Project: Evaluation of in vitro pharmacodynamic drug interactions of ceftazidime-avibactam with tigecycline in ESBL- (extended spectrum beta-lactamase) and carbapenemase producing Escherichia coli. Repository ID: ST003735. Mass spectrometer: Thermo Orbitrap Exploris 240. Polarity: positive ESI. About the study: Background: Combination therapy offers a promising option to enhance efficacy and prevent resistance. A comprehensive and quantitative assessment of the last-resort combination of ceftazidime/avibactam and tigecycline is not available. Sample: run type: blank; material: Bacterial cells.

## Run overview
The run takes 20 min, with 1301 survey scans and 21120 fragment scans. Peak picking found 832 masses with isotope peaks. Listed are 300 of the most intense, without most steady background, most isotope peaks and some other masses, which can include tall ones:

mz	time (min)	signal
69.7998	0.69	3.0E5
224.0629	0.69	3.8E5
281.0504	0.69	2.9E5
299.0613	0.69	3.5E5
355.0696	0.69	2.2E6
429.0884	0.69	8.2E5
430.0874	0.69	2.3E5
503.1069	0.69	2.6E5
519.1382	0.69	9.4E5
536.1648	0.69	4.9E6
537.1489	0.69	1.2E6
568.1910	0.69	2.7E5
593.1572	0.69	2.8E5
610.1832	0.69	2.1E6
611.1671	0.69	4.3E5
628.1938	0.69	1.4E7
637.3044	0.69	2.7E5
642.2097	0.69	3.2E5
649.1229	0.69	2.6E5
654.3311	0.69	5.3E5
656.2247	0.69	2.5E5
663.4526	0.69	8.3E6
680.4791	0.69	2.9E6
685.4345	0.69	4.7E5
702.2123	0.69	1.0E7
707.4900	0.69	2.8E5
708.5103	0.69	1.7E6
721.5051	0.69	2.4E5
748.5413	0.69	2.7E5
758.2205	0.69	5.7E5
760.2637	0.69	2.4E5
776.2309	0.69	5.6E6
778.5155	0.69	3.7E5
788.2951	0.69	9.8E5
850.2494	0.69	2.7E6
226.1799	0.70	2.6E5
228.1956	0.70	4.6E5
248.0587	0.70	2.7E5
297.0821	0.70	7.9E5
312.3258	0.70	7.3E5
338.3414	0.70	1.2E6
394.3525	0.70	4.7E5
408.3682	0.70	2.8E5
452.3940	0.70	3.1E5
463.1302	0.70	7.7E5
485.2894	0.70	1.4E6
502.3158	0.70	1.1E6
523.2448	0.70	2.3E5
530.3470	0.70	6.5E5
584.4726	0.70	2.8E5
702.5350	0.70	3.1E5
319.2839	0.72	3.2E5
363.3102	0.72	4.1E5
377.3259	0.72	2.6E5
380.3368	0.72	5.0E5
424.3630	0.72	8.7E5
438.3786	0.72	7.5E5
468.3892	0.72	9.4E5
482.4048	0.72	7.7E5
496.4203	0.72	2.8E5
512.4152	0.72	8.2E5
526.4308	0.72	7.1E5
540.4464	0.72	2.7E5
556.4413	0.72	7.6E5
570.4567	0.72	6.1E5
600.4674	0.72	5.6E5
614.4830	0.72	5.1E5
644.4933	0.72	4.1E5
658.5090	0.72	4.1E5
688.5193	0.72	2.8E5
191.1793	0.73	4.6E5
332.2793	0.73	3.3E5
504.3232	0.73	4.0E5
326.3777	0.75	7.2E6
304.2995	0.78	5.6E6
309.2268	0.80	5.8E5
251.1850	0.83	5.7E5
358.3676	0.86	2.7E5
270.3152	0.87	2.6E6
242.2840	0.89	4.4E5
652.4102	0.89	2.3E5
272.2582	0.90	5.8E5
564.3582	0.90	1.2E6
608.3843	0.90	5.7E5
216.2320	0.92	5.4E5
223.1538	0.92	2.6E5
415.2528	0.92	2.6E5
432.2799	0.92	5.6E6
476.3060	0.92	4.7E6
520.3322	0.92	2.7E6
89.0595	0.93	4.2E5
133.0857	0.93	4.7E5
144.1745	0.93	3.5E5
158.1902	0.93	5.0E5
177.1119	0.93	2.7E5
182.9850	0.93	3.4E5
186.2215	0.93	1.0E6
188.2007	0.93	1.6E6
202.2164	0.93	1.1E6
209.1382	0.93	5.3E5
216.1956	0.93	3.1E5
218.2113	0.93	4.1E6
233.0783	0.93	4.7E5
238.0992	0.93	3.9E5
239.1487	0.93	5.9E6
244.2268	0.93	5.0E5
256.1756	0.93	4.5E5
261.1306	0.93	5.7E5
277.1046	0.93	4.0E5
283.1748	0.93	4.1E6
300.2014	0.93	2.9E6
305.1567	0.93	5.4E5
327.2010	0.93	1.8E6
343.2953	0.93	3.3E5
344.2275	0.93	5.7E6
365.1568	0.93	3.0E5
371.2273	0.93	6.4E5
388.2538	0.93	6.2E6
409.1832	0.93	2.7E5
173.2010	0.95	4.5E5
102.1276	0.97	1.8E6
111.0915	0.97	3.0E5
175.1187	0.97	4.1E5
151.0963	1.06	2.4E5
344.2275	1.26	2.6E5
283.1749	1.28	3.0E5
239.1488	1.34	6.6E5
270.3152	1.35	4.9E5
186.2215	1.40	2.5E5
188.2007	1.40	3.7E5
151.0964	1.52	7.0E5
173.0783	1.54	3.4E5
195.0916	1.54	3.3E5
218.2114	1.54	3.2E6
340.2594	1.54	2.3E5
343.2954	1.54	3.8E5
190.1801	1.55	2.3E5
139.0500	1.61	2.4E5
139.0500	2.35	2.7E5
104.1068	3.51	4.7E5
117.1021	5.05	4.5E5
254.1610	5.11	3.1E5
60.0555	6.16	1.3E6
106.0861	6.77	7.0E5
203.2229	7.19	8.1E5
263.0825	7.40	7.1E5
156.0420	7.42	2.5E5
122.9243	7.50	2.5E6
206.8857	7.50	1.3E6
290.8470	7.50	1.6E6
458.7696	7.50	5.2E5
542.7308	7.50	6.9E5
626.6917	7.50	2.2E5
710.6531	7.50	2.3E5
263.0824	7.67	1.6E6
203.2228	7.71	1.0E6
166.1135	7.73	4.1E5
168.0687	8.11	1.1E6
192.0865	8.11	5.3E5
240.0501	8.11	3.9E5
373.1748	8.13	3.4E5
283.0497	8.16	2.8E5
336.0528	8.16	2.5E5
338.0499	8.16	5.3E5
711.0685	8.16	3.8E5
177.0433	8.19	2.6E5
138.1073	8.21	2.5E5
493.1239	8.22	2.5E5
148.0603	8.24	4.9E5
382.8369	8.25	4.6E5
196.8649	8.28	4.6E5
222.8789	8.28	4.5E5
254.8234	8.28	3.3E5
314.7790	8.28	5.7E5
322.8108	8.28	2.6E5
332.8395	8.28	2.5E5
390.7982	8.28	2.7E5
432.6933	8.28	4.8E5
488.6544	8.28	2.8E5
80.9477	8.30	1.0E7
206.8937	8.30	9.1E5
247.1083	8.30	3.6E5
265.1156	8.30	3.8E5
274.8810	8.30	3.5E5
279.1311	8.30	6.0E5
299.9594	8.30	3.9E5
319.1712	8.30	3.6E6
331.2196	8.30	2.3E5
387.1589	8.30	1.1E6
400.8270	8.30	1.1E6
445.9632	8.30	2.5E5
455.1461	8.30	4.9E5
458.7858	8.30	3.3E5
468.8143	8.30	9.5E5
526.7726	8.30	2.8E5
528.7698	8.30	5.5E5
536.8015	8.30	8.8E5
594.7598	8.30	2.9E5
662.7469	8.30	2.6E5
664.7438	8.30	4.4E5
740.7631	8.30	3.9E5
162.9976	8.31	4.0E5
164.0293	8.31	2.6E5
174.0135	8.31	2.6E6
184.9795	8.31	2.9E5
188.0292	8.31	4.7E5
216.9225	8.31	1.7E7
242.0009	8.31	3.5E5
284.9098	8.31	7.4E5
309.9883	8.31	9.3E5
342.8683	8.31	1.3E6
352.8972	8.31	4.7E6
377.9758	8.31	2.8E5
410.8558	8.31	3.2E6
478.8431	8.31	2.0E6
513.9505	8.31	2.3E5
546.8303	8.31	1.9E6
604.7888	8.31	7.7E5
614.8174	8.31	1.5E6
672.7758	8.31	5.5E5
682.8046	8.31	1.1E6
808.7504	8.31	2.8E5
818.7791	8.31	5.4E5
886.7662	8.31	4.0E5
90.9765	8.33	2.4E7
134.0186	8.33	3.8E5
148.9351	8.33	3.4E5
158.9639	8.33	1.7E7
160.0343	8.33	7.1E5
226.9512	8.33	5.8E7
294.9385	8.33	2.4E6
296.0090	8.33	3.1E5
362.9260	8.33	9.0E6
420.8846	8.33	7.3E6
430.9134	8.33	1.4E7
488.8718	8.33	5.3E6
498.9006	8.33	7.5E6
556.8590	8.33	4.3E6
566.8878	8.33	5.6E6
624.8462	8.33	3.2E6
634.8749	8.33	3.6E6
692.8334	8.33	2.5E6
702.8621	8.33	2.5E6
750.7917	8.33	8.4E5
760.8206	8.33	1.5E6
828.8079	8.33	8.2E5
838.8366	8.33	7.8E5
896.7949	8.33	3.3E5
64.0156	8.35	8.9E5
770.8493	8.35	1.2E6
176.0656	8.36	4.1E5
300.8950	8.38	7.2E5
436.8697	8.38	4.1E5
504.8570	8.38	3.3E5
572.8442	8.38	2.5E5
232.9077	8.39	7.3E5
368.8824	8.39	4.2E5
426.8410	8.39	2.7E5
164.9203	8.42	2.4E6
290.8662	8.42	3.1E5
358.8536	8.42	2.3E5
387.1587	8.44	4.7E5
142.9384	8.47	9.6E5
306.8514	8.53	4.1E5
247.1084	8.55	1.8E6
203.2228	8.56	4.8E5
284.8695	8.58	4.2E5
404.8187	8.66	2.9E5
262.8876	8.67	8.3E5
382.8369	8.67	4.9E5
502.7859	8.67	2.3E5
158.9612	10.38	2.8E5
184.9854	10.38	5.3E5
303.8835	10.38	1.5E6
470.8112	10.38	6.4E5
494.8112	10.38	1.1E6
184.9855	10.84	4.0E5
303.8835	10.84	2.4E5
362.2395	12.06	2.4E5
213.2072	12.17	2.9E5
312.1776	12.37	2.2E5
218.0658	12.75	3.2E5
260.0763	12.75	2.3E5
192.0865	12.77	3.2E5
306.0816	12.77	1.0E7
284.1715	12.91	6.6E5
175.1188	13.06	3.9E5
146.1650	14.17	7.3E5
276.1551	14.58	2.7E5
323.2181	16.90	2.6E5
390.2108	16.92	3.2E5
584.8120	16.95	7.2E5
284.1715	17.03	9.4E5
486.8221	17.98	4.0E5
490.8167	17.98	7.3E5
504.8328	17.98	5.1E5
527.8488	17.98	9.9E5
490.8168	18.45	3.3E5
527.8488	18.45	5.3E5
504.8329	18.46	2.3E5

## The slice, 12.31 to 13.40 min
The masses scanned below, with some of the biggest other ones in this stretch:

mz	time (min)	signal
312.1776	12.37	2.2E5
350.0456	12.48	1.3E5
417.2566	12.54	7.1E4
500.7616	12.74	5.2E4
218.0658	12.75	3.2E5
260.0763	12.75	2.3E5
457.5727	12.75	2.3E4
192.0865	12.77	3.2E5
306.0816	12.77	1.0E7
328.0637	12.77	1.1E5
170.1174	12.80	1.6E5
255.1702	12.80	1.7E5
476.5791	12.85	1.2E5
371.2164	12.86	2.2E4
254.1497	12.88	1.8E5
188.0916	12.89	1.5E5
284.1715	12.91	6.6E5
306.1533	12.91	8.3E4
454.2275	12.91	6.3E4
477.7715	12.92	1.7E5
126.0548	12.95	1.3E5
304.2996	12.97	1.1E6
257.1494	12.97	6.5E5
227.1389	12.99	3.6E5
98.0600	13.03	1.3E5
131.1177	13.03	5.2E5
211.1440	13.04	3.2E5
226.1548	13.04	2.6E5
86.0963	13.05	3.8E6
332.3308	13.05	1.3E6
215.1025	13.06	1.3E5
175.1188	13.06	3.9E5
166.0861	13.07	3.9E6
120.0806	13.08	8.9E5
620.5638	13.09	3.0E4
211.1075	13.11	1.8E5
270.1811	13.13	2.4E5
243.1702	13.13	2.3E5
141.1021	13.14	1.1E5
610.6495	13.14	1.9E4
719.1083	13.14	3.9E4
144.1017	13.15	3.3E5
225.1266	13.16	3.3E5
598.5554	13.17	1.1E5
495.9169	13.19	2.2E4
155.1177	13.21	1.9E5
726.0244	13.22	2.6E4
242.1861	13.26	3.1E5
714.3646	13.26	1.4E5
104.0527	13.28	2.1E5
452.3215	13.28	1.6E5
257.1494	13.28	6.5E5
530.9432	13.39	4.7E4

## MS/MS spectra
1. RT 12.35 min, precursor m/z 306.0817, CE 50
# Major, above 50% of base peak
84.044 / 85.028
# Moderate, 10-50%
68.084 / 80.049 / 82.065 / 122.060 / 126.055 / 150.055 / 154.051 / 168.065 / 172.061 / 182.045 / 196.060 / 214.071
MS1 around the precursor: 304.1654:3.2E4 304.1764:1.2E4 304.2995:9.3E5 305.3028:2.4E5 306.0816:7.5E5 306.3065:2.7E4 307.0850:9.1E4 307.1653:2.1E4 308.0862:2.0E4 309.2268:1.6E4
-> Ion C11H16NO9+, likely [M+H]+ of C11H15NO9; structure open. Estimated probability 0.98. Class: Carboxylic acids and derivatives.
Peak formulas, by exact mass: 80.049 = C5H6N+; 82.065 = C5H8N+; 84.044 = C4H6NO+; 85.028 = C4H5O2+; 122.060 = C7H8NO+; 126.055 = C6H8NO2+; 150.055 = C8H8NO2+; 168.065 = C8H10NO3+; 172.061 = C7H10NO4+; 182.045 = C8H8NO4+; 196.060 = C9H10NO4+; 214.071 = C9H12NO5+

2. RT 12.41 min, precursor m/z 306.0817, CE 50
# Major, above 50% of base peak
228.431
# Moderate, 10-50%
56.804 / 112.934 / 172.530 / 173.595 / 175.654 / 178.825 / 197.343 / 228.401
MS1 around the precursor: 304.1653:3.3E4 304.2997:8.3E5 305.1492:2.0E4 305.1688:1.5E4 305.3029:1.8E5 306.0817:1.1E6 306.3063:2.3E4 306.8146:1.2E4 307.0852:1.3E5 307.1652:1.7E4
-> The ion is C11H16NO9+. A better scan would help confirm this. Some main peaks are unassigned, so the spectrum may be mixed.

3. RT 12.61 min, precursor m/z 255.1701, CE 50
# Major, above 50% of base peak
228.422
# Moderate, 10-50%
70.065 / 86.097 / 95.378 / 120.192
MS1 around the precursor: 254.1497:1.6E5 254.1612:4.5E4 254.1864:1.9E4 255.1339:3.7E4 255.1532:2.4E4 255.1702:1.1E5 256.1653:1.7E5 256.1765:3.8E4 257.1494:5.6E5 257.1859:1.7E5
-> Tentative composition C13H23N2O3+. Some main peaks are unassigned, so the spectrum may be mixed.

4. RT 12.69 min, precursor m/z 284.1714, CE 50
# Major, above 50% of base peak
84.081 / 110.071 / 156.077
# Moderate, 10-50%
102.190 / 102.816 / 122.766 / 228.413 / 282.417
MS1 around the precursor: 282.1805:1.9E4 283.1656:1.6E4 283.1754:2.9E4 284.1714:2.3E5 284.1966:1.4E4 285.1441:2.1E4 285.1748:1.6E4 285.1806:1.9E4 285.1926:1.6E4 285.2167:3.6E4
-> Likely lysylhistidine, NCCCCC(N)C(=O)NC(Cc1cnc[nH]1)C(=O)O or a close isomer (C12H21N5O3, [M+H]+). Estimated probability 0.72.
Peak formulas, by exact mass: 84.081 = C5H10N+; 110.071 = C5H8N3+; 156.077 = C6H10N3O2+

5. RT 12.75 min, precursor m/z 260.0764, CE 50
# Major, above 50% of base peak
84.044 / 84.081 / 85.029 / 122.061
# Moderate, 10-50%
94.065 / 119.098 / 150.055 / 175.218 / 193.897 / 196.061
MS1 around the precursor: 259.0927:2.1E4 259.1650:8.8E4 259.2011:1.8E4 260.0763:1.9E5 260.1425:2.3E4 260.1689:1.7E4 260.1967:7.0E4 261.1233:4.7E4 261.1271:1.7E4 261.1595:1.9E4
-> The ion is C10H14NO7+. This ion alone may not settle the call. Estimated probability 0.90.
Peak formulas, by exact mass: 84.044 = C4H6NO+; 84.081 = C5H10N+; 85.029 = C4H5O2+; 94.065 = C6H8N+; 122.061 = C7H8NO+; 150.055 = C8H8NO2+; 196.061 = C9H10NO4+

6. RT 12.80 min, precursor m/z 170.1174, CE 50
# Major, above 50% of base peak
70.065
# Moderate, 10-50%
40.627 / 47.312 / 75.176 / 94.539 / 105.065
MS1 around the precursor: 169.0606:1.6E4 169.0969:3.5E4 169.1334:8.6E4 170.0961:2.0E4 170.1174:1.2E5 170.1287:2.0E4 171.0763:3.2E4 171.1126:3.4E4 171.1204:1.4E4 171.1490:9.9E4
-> Ion C9H16NO2+, likely [M+H]+ of C9H15NO2; structure open. Some main peaks are unassigned, so the spectrum may be mixed.

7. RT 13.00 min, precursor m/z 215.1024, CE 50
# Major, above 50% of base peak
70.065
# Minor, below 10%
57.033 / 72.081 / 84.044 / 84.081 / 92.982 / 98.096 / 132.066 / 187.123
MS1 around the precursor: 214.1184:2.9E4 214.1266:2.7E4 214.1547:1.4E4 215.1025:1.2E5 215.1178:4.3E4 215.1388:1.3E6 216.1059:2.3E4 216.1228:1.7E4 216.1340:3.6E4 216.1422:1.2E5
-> Ion C9H15N2O4+, likely [M+H]+ of C9H14N2O4; structure open. Estimated probability 0.88. Class: Carboxylic acids and derivatives. The spectrum may be mixed.
Peak formulas, by exact mass: 70.065 = C4H8N+

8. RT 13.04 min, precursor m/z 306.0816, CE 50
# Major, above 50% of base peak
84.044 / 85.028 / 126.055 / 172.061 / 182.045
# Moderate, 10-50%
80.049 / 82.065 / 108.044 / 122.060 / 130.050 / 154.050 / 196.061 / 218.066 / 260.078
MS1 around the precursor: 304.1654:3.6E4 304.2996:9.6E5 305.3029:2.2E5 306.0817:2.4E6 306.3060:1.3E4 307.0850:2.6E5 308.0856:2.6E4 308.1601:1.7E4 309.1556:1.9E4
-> Ion C11H16NO9+, likely [M+H]+ of C11H15NO9; structure open. Estimated probability 0.99.
Peak formulas, by exact mass: 80.049 = C5H6N+; 82.065 = C5H8N+; 84.044 = C4H6NO+; 85.028 = C4H5O2+; 108.044 = C6H6NO+; 122.060 = C7H8NO+; 126.055 = C6H8NO2+; 130.050 = C5H8NO3+; 154.050 = C7H8NO3+; 172.061 = C7H10NO4+; 182.045 = C8H8NO4+; 196.061 = C9H10NO4+; 218.066 = C8H12NO6+

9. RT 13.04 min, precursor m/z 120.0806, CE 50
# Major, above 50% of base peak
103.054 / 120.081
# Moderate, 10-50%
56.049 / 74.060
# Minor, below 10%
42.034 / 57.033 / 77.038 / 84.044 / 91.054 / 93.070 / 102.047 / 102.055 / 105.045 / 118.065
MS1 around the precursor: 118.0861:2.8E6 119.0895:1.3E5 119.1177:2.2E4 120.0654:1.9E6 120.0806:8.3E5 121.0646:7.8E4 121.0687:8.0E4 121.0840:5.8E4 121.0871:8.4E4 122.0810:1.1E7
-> The ion is C8H10N+. May be an in-source fragment. Estimated probability 1.00.
Peak formulas, by exact mass: 42.034 = C2H4N+; 56.049 = C3H6N+; 77.038 = C6H5+; 91.054 = C7H7+; 93.070 = C7H9+; 103.054 = C8H7+; 120.081 = C8H10N+ precursor

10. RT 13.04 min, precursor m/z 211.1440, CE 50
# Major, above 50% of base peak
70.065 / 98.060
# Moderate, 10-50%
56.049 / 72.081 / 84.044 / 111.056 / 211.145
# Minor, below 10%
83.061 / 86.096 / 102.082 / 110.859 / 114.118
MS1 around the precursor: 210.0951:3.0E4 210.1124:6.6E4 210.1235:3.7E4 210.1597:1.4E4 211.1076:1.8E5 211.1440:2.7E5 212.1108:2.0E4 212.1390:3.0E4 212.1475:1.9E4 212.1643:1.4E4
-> The ion is C11H19N2O2+. Estimated probability 1.00.
Peak formulas, by exact mass: 56.049 = C3H6N+; 70.065 = C4H8N+; 72.081 = C4H10N+; 83.061 = C4H7N2+; 84.044 = C4H6NO+; 86.096 = C5H12N+; 98.060 = C5H8NO+; 111.056 = C5H7N2O+; 211.145 = C11H19N2O2+ precursor

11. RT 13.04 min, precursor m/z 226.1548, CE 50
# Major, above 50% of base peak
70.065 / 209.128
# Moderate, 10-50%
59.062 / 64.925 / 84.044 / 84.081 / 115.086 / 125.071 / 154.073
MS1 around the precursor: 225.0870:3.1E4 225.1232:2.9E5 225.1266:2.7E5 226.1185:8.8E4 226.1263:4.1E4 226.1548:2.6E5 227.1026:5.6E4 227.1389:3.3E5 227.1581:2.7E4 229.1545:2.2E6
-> Ion C11H20N3O2+, likely [M+H]+ of C11H19N3O2; structure open. Estimated probability 0.79. Class: Carboxylic acids and derivatives.
Peak formulas, by exact mass: 70.065 = C4H8N+; 84.044 = C4H6NO+; 84.081 = C5H10N+; 115.086 = C5H11N2O+; 125.071 = C6H9N2O+; 154.073 = C7H10N2O2+•; 209.128 = C11H17N2O2+

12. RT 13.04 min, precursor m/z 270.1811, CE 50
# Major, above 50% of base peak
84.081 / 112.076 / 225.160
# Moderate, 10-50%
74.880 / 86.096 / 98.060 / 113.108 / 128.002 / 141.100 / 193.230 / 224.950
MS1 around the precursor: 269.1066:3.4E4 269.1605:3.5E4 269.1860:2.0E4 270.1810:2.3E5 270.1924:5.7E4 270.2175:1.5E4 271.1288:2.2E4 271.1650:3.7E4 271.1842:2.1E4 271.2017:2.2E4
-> The ion is C13H24N3O3+. Estimated probability 0.94.
Peak formulas, by exact mass: 84.081 = C5H10N+; 86.096 = C5H12N+; 98.060 = C5H8NO+; 112.076 = C6H10NO+; 113.108 = C6H13N2+; 225.160 = C12H21N2O2+

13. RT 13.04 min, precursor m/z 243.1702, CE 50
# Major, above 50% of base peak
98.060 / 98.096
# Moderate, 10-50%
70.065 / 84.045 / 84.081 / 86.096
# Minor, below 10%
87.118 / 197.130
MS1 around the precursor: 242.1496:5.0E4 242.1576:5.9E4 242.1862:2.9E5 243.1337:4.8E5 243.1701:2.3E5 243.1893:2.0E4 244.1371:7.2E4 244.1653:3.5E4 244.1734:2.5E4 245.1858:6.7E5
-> The ion is C12H23N2O3+. Estimated probability 0.96.
Peak formulas, by exact mass: 70.065 = C4H8N+; 84.045 = C4H6NO+; 84.081 = C5H10N+; 86.096 = C5H12N+; 87.118 = C6H15+; 98.060 = C5H8NO+; 98.096 = C6H12N+

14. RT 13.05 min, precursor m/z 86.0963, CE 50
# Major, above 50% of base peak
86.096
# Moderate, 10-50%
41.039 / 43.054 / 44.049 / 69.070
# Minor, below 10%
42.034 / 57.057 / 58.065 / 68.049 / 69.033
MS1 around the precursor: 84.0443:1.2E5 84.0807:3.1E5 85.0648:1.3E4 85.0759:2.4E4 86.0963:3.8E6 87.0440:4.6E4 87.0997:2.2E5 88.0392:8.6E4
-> The ion is C5H12N+. May be an in-source fragment. Estimated probability 1.00.
Peak formulas, by exact mass: 41.039 = C3H5+; 42.034 = C2H4N+; 43.054 = C3H7+; 44.049 = C2H6N+; 58.065 = C3H8N+; 69.070 = C5H9+; 86.096 = C5H12N+ precursor

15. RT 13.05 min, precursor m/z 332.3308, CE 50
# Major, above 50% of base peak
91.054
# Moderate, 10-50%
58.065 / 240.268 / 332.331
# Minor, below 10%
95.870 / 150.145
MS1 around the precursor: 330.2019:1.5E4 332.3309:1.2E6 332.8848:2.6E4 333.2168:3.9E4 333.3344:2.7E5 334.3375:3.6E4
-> The ion is C23H42N+. Estimated probability 1.00.
Peak formulas, by exact mass: 58.065 = C3H8N+; 91.054 = C7H7+; 240.268 = C16H34N+; 332.331 = C23H42N+ precursor

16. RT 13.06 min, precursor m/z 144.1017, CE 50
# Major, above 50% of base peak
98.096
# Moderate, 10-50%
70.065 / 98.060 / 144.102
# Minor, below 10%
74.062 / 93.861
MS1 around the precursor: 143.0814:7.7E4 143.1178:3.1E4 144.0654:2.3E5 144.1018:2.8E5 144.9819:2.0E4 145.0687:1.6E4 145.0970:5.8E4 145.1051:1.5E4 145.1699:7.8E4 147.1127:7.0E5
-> The ion is C7H14NO2+. Estimated probability 1.00.
Peak formulas, by exact mass: 70.065 = C4H8N+; 98.060 = C5H8NO+; 98.096 = C6H12N+; 144.102 = C7H14NO2+ precursor

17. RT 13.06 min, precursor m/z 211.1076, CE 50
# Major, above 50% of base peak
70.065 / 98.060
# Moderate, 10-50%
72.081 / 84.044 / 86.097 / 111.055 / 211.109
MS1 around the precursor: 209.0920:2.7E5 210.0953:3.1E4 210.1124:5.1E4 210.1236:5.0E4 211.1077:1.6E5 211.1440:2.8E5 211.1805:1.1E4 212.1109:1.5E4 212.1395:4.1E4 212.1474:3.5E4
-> The ion is C10H15N2O3+. Estimated probability 0.99.
Candidates for C10H14N2O3 [M+H]+, with the chance of each: Cyclic-Pro-hyp, O=C1C2CC(O)CN2C(=O)C2CCCN12: 10%; something else: 90%
Peak formulas, by exact mass: 70.065 = C4H8N+; 72.081 = C4H10N+; 84.044 = C4H6NO+; 86.097 = C5H12N+; 98.060 = C5H8NO+; 111.055 = C5H7N2O+; 211.109 = C10H15N2O3+ precursor

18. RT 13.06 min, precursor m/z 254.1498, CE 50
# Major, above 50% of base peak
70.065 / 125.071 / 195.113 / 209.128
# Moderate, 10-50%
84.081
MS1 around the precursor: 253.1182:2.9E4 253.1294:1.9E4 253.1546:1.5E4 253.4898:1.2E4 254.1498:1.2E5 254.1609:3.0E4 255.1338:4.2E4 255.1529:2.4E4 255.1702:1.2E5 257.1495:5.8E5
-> The ion is C12H20N3O3+. Estimated probability 0.92.
Peak formulas, by exact mass: 70.065 = C4H8N+; 84.081 = C5H10N+; 125.071 = C6H9N2O+; 195.113 = C10H15N2O2+; 209.128 = C11H17N2O2+

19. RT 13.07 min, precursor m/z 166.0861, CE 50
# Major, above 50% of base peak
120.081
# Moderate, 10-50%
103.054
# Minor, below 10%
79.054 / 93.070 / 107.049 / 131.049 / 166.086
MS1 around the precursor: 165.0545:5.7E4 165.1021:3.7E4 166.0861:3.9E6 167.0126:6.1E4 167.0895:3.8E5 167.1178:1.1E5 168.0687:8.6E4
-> C9H11NO2, seen as [M+H]+. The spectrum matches Phenylalanine, NC(Cc1ccccc1)C(=O)O (MSI level 2).
Peak formulas, by exact mass: 79.054 = C6H7+; 93.070 = C7H9+; 103.054 = C8H7+; 107.049 = C7H7O+; 120.081 = C8H10N+; 131.049 = C9H7O+; 166.086 = C9H12NO2+ precursor

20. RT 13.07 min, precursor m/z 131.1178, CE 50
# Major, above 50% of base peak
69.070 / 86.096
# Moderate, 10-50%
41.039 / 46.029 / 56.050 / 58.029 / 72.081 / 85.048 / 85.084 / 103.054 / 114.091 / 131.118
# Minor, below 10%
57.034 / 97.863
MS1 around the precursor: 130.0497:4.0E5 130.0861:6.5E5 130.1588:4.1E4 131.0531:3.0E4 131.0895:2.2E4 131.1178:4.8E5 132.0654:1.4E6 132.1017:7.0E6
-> Ion C6H15N2O+, likely [M+H]+ of C6H14N2O; structure open. Estimated probability 0.97.
Candidates for C6H14N2O [M+H]+, with the chance of each: N-(5-aminopentyl)formamide, NCCCCCNC=O: 45%; something else: 55%
Peak formulas, by exact mass: 41.039 = C3H5+; 46.029 = CH4NO+; 56.050 = C3H6N+; 57.034 = C3H5O+; 58.029 = C2H4NO+; 69.070 = C5H9+; 72.081 = C4H10N+; 86.096 = C5H12N+; 114.091 = C6H12NO+; 131.118 = C6H15N2O+ precursor

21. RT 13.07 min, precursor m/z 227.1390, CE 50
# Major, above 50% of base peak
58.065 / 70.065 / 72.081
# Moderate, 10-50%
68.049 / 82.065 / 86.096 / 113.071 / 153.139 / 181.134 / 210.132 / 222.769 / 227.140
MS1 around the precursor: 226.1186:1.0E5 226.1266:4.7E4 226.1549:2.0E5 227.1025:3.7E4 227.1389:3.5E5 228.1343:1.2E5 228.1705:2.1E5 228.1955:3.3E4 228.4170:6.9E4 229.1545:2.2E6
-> Ion C11H19N2O3+, likely [M+H]+ of C11H18N2O3; structure open. Estimated probability 0.96.
Candidates for C11H18N2O3 [M+H]+, with the chance of each: cyclo(L-Leu-L-4-Hyp), CC(C)CC1NC(=O)C2CC(O)CN2C1=O: 12%; CC(C)CC1NC(=O)C2C(O)CCN2C1=O: 10%; CCC(C)C1NC(=O)C2C(O)CCN2C1=O: 7%; CCC(C)C1NC(=O)C2CCC(O)N2C1=O: 4%; Staphyloamide A, CCC(C)C1NC(=O)C2(O)CCCN2C1=O: 4%; something else: 63%
Peak formulas, by exact mass: 58.065 = C3H8N+; 68.049 = C4H6N+; 70.065 = C4H8N+; 72.081 = C4H10N+; 82.065 = C5H8N+; 86.096 = C5H12N+; 113.071 = C5H9N2O+; 153.139 = C9H17N2+; 181.134 = C10H17N2O+; 227.140 = C11H19N2O3+ precursor

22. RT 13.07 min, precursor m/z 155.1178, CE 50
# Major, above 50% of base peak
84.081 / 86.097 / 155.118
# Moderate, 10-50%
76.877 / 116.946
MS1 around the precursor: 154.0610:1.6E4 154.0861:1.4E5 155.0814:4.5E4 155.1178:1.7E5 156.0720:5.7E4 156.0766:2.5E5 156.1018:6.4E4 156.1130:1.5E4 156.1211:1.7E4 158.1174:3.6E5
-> The ion is C8H15N2O+. Estimated probability 0.95.
Peak formulas, by exact mass: 84.081 = C5H10N+; 86.097 = C5H12N+; 155.118 = C8H15N2O+ precursor

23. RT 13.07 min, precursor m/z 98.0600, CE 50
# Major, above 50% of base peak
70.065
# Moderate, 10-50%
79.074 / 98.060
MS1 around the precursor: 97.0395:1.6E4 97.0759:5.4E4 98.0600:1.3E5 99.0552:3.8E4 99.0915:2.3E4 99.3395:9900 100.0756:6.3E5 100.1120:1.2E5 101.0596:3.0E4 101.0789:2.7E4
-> The ion is C5H8NO+. This ion alone may not settle the call. Estimated probability 0.97.
Peak formulas, by exact mass: 70.065 = C4H8N+; 98.060 = C5H8NO+ precursor

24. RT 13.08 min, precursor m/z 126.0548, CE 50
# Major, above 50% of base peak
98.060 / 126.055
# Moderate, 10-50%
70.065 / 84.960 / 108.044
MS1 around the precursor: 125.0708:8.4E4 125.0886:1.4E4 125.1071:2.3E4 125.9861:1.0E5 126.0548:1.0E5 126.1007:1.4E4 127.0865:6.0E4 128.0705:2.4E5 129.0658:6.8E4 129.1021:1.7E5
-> The ion is C6H8NO2+. Estimated probability 0.99.
Peak formulas, by exact mass: 70.065 = C4H8N+; 98.060 = C5H8NO+; 108.044 = C6H6NO+; 126.055 = C6H8NO2+ precursor

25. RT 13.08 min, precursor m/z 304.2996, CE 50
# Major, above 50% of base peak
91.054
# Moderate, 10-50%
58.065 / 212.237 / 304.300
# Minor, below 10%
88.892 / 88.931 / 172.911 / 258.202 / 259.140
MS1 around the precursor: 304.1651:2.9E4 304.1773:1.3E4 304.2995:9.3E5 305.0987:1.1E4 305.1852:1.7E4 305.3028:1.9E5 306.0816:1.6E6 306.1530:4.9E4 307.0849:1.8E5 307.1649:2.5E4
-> The ion is C21H38N+. Estimated probability 1.00.
Peak formulas, by exact mass: 58.065 = C3H8N+; 91.054 = C7H7+; 212.237 = C14H30N+; 304.300 = C21H38N+ precursor

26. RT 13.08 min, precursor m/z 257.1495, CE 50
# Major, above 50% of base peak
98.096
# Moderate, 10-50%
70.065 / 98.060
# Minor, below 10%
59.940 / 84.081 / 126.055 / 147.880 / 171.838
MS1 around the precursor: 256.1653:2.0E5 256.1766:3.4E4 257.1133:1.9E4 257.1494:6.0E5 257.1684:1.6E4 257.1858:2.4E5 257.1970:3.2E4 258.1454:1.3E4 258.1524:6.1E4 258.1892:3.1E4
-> Ion C12H21N2O4+, likely [M+H]+ of C12H20N2O4; structure open. Estimated probability 0.76. Class: Carboxylic acids and derivatives.
Candidates for C12H20N2O4 [M+H]+, with the chance of each: CCC(C)C(NC(=O)CN1CCCC1=O)C(=O)O: 10%; CC(C)CC(NC(=O)C1CCCN1C=O)C(=O)O (in silico): 6%; CCC(C)C(NC(=O)C1CCCN1C=O)C(=O)O (in silico): 5%; CC(C)CC(NC(=O)CN1CCCC1=O)C(=O)O: 3%; something else: 76%
Peak formulas, by exact mass: 70.065 = C4H8N+; 84.081 = C5H10N+; 98.060 = C5H8NO+; 98.096 = C6H12N+; 126.055 = C6H8NO2+

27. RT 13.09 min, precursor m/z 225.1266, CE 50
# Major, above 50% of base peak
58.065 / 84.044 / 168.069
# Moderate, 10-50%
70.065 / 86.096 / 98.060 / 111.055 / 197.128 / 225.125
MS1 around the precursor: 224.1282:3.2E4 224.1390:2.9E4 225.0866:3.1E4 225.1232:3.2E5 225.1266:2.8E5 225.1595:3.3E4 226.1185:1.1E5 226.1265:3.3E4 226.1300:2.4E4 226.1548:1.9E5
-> The ion is C8H21N2O3S+. Estimated probability 1.00.
Peak formulas, by exact mass: 58.065 = C3H8N+; 70.065 = C4H8N+; 84.044 = C4H6NO+; 86.096 = C5H12N+; 98.060 = C5H8NO+; 111.055 = C5H7N2O+; 168.069 = C5H14NO3S+; 225.125 = C8H21N2O3S+ precursor

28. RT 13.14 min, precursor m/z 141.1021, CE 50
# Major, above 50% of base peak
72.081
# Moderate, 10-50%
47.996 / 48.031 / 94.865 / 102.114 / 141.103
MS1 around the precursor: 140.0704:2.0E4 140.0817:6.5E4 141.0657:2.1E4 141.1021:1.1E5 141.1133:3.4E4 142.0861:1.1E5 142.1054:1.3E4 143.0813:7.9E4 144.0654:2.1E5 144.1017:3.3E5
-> The ion is C7H13N2O+. Estimated probability 0.95.
Peak formulas, by exact mass: 72.081 = C4H10N+; 141.103 = C7H13N2O+ precursor

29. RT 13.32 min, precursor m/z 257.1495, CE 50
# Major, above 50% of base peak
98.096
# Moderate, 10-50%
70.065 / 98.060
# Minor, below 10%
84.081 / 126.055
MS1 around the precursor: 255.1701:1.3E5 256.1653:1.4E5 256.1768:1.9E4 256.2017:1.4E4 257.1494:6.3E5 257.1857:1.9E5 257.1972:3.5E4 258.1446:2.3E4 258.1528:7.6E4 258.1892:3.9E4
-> Ion C12H21N2O4+, likely [M+H]+ of C12H20N2O4; structure open. Estimated probability 0.76. Class: Carboxylic acids and derivatives.
Candidates for C12H20N2O4 [M+H]+, with the chance of each: CCC(C)C(NC(=O)CN1CCCC1=O)C(=O)O: 10%; CC(C)CC(NC(=O)C1CCCN1C=O)C(=O)O (in silico): 6%; CCC(C)C(NC(=O)C1CCCN1C=O)C(=O)O (in silico): 5%; CC(C)CC(NC(=O)CN1CCCC1=O)C(=O)O: 3%; something else: 76%
Peak formulas, by exact mass: 70.065 = C4H8N+; 84.081 = C5H10N+; 98.060 = C5H8NO+; 98.096 = C6H12N+; 126.055 = C6H8NO2+

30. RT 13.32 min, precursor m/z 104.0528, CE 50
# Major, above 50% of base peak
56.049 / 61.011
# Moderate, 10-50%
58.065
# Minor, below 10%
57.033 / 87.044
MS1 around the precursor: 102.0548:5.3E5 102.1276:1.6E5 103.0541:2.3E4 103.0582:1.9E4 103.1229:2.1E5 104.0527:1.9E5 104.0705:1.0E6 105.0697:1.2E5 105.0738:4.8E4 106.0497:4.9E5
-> The ion is C4H10NS+. May be an in-source fragment. Estimated probability 1.00.
Peak formulas, by exact mass: 56.049 = C3H6N+; 58.065 = C3H8N+; 61.011 = C2H5S+

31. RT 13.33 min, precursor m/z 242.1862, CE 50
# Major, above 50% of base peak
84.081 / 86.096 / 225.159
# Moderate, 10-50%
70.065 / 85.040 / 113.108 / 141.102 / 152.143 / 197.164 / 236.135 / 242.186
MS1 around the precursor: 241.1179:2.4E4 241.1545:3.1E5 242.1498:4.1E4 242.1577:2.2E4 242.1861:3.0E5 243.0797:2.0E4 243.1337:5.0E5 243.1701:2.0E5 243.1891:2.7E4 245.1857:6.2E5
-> The ion is C12H24N3O2+. Estimated probability 0.98.
Peak formulas, by exact mass: 70.065 = C4H8N+; 84.081 = C5H10N+; 85.040 = C3H5N2O+; 86.096 = C5H12N+; 113.108 = C6H13N2+; 141.102 = C7H13N2O+; 152.143 = C10H18N+; 197.164 = C11H21N2O+; 225.159 = C12H21N2O2+; 242.186 = C12H24N3O2+ precursor

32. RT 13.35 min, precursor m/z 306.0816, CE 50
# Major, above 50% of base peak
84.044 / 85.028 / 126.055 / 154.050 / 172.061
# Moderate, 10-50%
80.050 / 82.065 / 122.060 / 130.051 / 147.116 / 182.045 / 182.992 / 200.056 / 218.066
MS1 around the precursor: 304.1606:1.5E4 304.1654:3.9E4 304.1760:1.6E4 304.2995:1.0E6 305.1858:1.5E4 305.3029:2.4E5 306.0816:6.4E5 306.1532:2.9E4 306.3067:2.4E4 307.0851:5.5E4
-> Ion C11H16NO9+, likely [M+H]+ of C11H15NO9; structure open. Estimated probability 0.96.
Peak formulas, by exact mass: 80.050 = C5H6N+; 82.065 = C5H8N+; 84.044 = C4H6NO+; 85.028 = C4H5O2+; 122.060 = C7H8NO+; 126.055 = C6H8NO2+; 130.051 = C5H8NO3+; 154.050 = C7H8NO3+; 172.061 = C7H10NO4+; 182.045 = C8H8NO4+; 200.056 = C8H10NO5+; 218.066 = C8H12NO6+

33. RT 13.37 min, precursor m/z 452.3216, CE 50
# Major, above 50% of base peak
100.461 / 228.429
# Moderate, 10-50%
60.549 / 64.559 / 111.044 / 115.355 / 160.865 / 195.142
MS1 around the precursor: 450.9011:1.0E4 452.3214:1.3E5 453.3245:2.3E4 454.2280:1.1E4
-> Tentative composition C22H46NO8+. Some main peaks are unassigned, so the spectrum may be mixed.

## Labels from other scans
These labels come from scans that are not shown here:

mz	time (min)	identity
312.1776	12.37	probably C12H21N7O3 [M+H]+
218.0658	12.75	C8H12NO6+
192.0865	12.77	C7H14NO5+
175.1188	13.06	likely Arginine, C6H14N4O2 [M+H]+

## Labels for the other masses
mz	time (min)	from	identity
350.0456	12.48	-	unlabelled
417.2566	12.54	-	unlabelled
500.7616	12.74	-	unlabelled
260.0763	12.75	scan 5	probably C10H14NO7+
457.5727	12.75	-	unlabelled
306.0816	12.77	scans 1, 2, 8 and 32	probably C11H15NO9 [M+H]+
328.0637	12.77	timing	probably [M+Na]+ of the molecule that gives 306.0816 (C11H15NO9)
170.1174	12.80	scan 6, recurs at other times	probably C9H15NO2 [M+H]+ (the spectrum may be mixed) (perhaps background, or a peak's tail)
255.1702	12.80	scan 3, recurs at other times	tentatively C13H23N2O3+ (the spectrum may be mixed) (perhaps background, or a peak's tail)
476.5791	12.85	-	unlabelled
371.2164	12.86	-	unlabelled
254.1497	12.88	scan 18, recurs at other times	C12H20N3O3+ (perhaps background, or a peak's tail)
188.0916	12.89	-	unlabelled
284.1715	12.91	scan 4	likely lysylhistidine or an isomer, C12H21N5O3 [M+H]+
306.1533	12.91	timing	probably [M+Na]+ of the molecule that gives 284.1715 (likely lysylhistidine or an isomer)
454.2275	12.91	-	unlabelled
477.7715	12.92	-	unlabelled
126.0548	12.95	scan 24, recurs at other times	C6H8NO2+ (perhaps background, or a peak's tail)
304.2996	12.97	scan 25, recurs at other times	C21H38N+ (perhaps background, or a peak's tail)
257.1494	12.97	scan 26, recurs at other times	probably C12H20N2O4 [M+H]+ (perhaps background, or a peak's tail)
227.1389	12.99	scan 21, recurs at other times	probably C11H18N2O3 [M+H]+ (perhaps background, or a peak's tail)
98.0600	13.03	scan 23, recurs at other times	probably C5H8NO+ (perhaps background, or a peak's tail)
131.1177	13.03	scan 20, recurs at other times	probably C6H14N2O [M+H]+ (perhaps background, or a peak's tail)
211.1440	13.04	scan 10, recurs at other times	C11H19N2O2+ (perhaps background, or a peak's tail)
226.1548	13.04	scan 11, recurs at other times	probably C11H19N3O2 [M+H]+ (perhaps background, or a peak's tail)
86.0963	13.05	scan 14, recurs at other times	C5H12N+ (perhaps background, or a peak's tail)
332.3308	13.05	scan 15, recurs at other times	C23H42N+ (perhaps background, or a peak's tail)
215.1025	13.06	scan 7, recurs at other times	probably C9H14N2O4 [M+H]+ (the spectrum may be mixed) (perhaps background, or a peak's tail)
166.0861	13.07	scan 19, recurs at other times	putatively Phenylalanine, C9H11NO2 [M+H]+ (perhaps background, or a peak's tail)
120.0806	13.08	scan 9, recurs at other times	C8H10N+ (perhaps background, or a peak's tail)
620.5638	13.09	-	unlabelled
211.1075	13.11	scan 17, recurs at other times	C10H15N2O3+ (perhaps background, or a peak's tail)
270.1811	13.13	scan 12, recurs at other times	C13H24N3O3+ (perhaps background, or a peak's tail)
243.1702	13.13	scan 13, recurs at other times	C12H23N2O3+ (perhaps background, or a peak's tail)
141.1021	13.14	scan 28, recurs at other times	C7H13N2O+ (perhaps background, or a peak's tail)
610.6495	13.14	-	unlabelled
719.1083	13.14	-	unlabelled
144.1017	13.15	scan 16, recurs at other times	C7H14NO2+ (perhaps background, or a peak's tail)
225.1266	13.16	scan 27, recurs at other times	C8H21N2O3S+ (perhaps background, or a peak's tail)
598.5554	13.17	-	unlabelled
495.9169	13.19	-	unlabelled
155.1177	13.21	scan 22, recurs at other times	C8H15N2O+ (perhaps background, or a peak's tail)
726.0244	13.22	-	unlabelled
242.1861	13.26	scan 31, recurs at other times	C12H24N3O2+ (perhaps background, or a peak's tail)
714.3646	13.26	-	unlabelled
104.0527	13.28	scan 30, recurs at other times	C4H10NS+ (perhaps background, or a peak's tail)
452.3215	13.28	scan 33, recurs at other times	tentatively C22H46NO8+ (the spectrum may be mixed) (perhaps background, or a peak's tail)
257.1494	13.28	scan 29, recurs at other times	probably C12H20N2O4 [M+H]+ (perhaps background, or a peak's tail)
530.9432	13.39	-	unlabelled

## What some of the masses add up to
- At 12.77 min, 2 masses probably come from one molecule, C11H15NO9: 306.0816 [M+H]+ and 328.0637 [M+Na]+.
- At 12.91 min, 2 masses probably come from one molecule, likely lysylhistidine or an isomer (C12H21N5O3): 284.1715 [M+H]+ and 306.1533 [M+Na]+.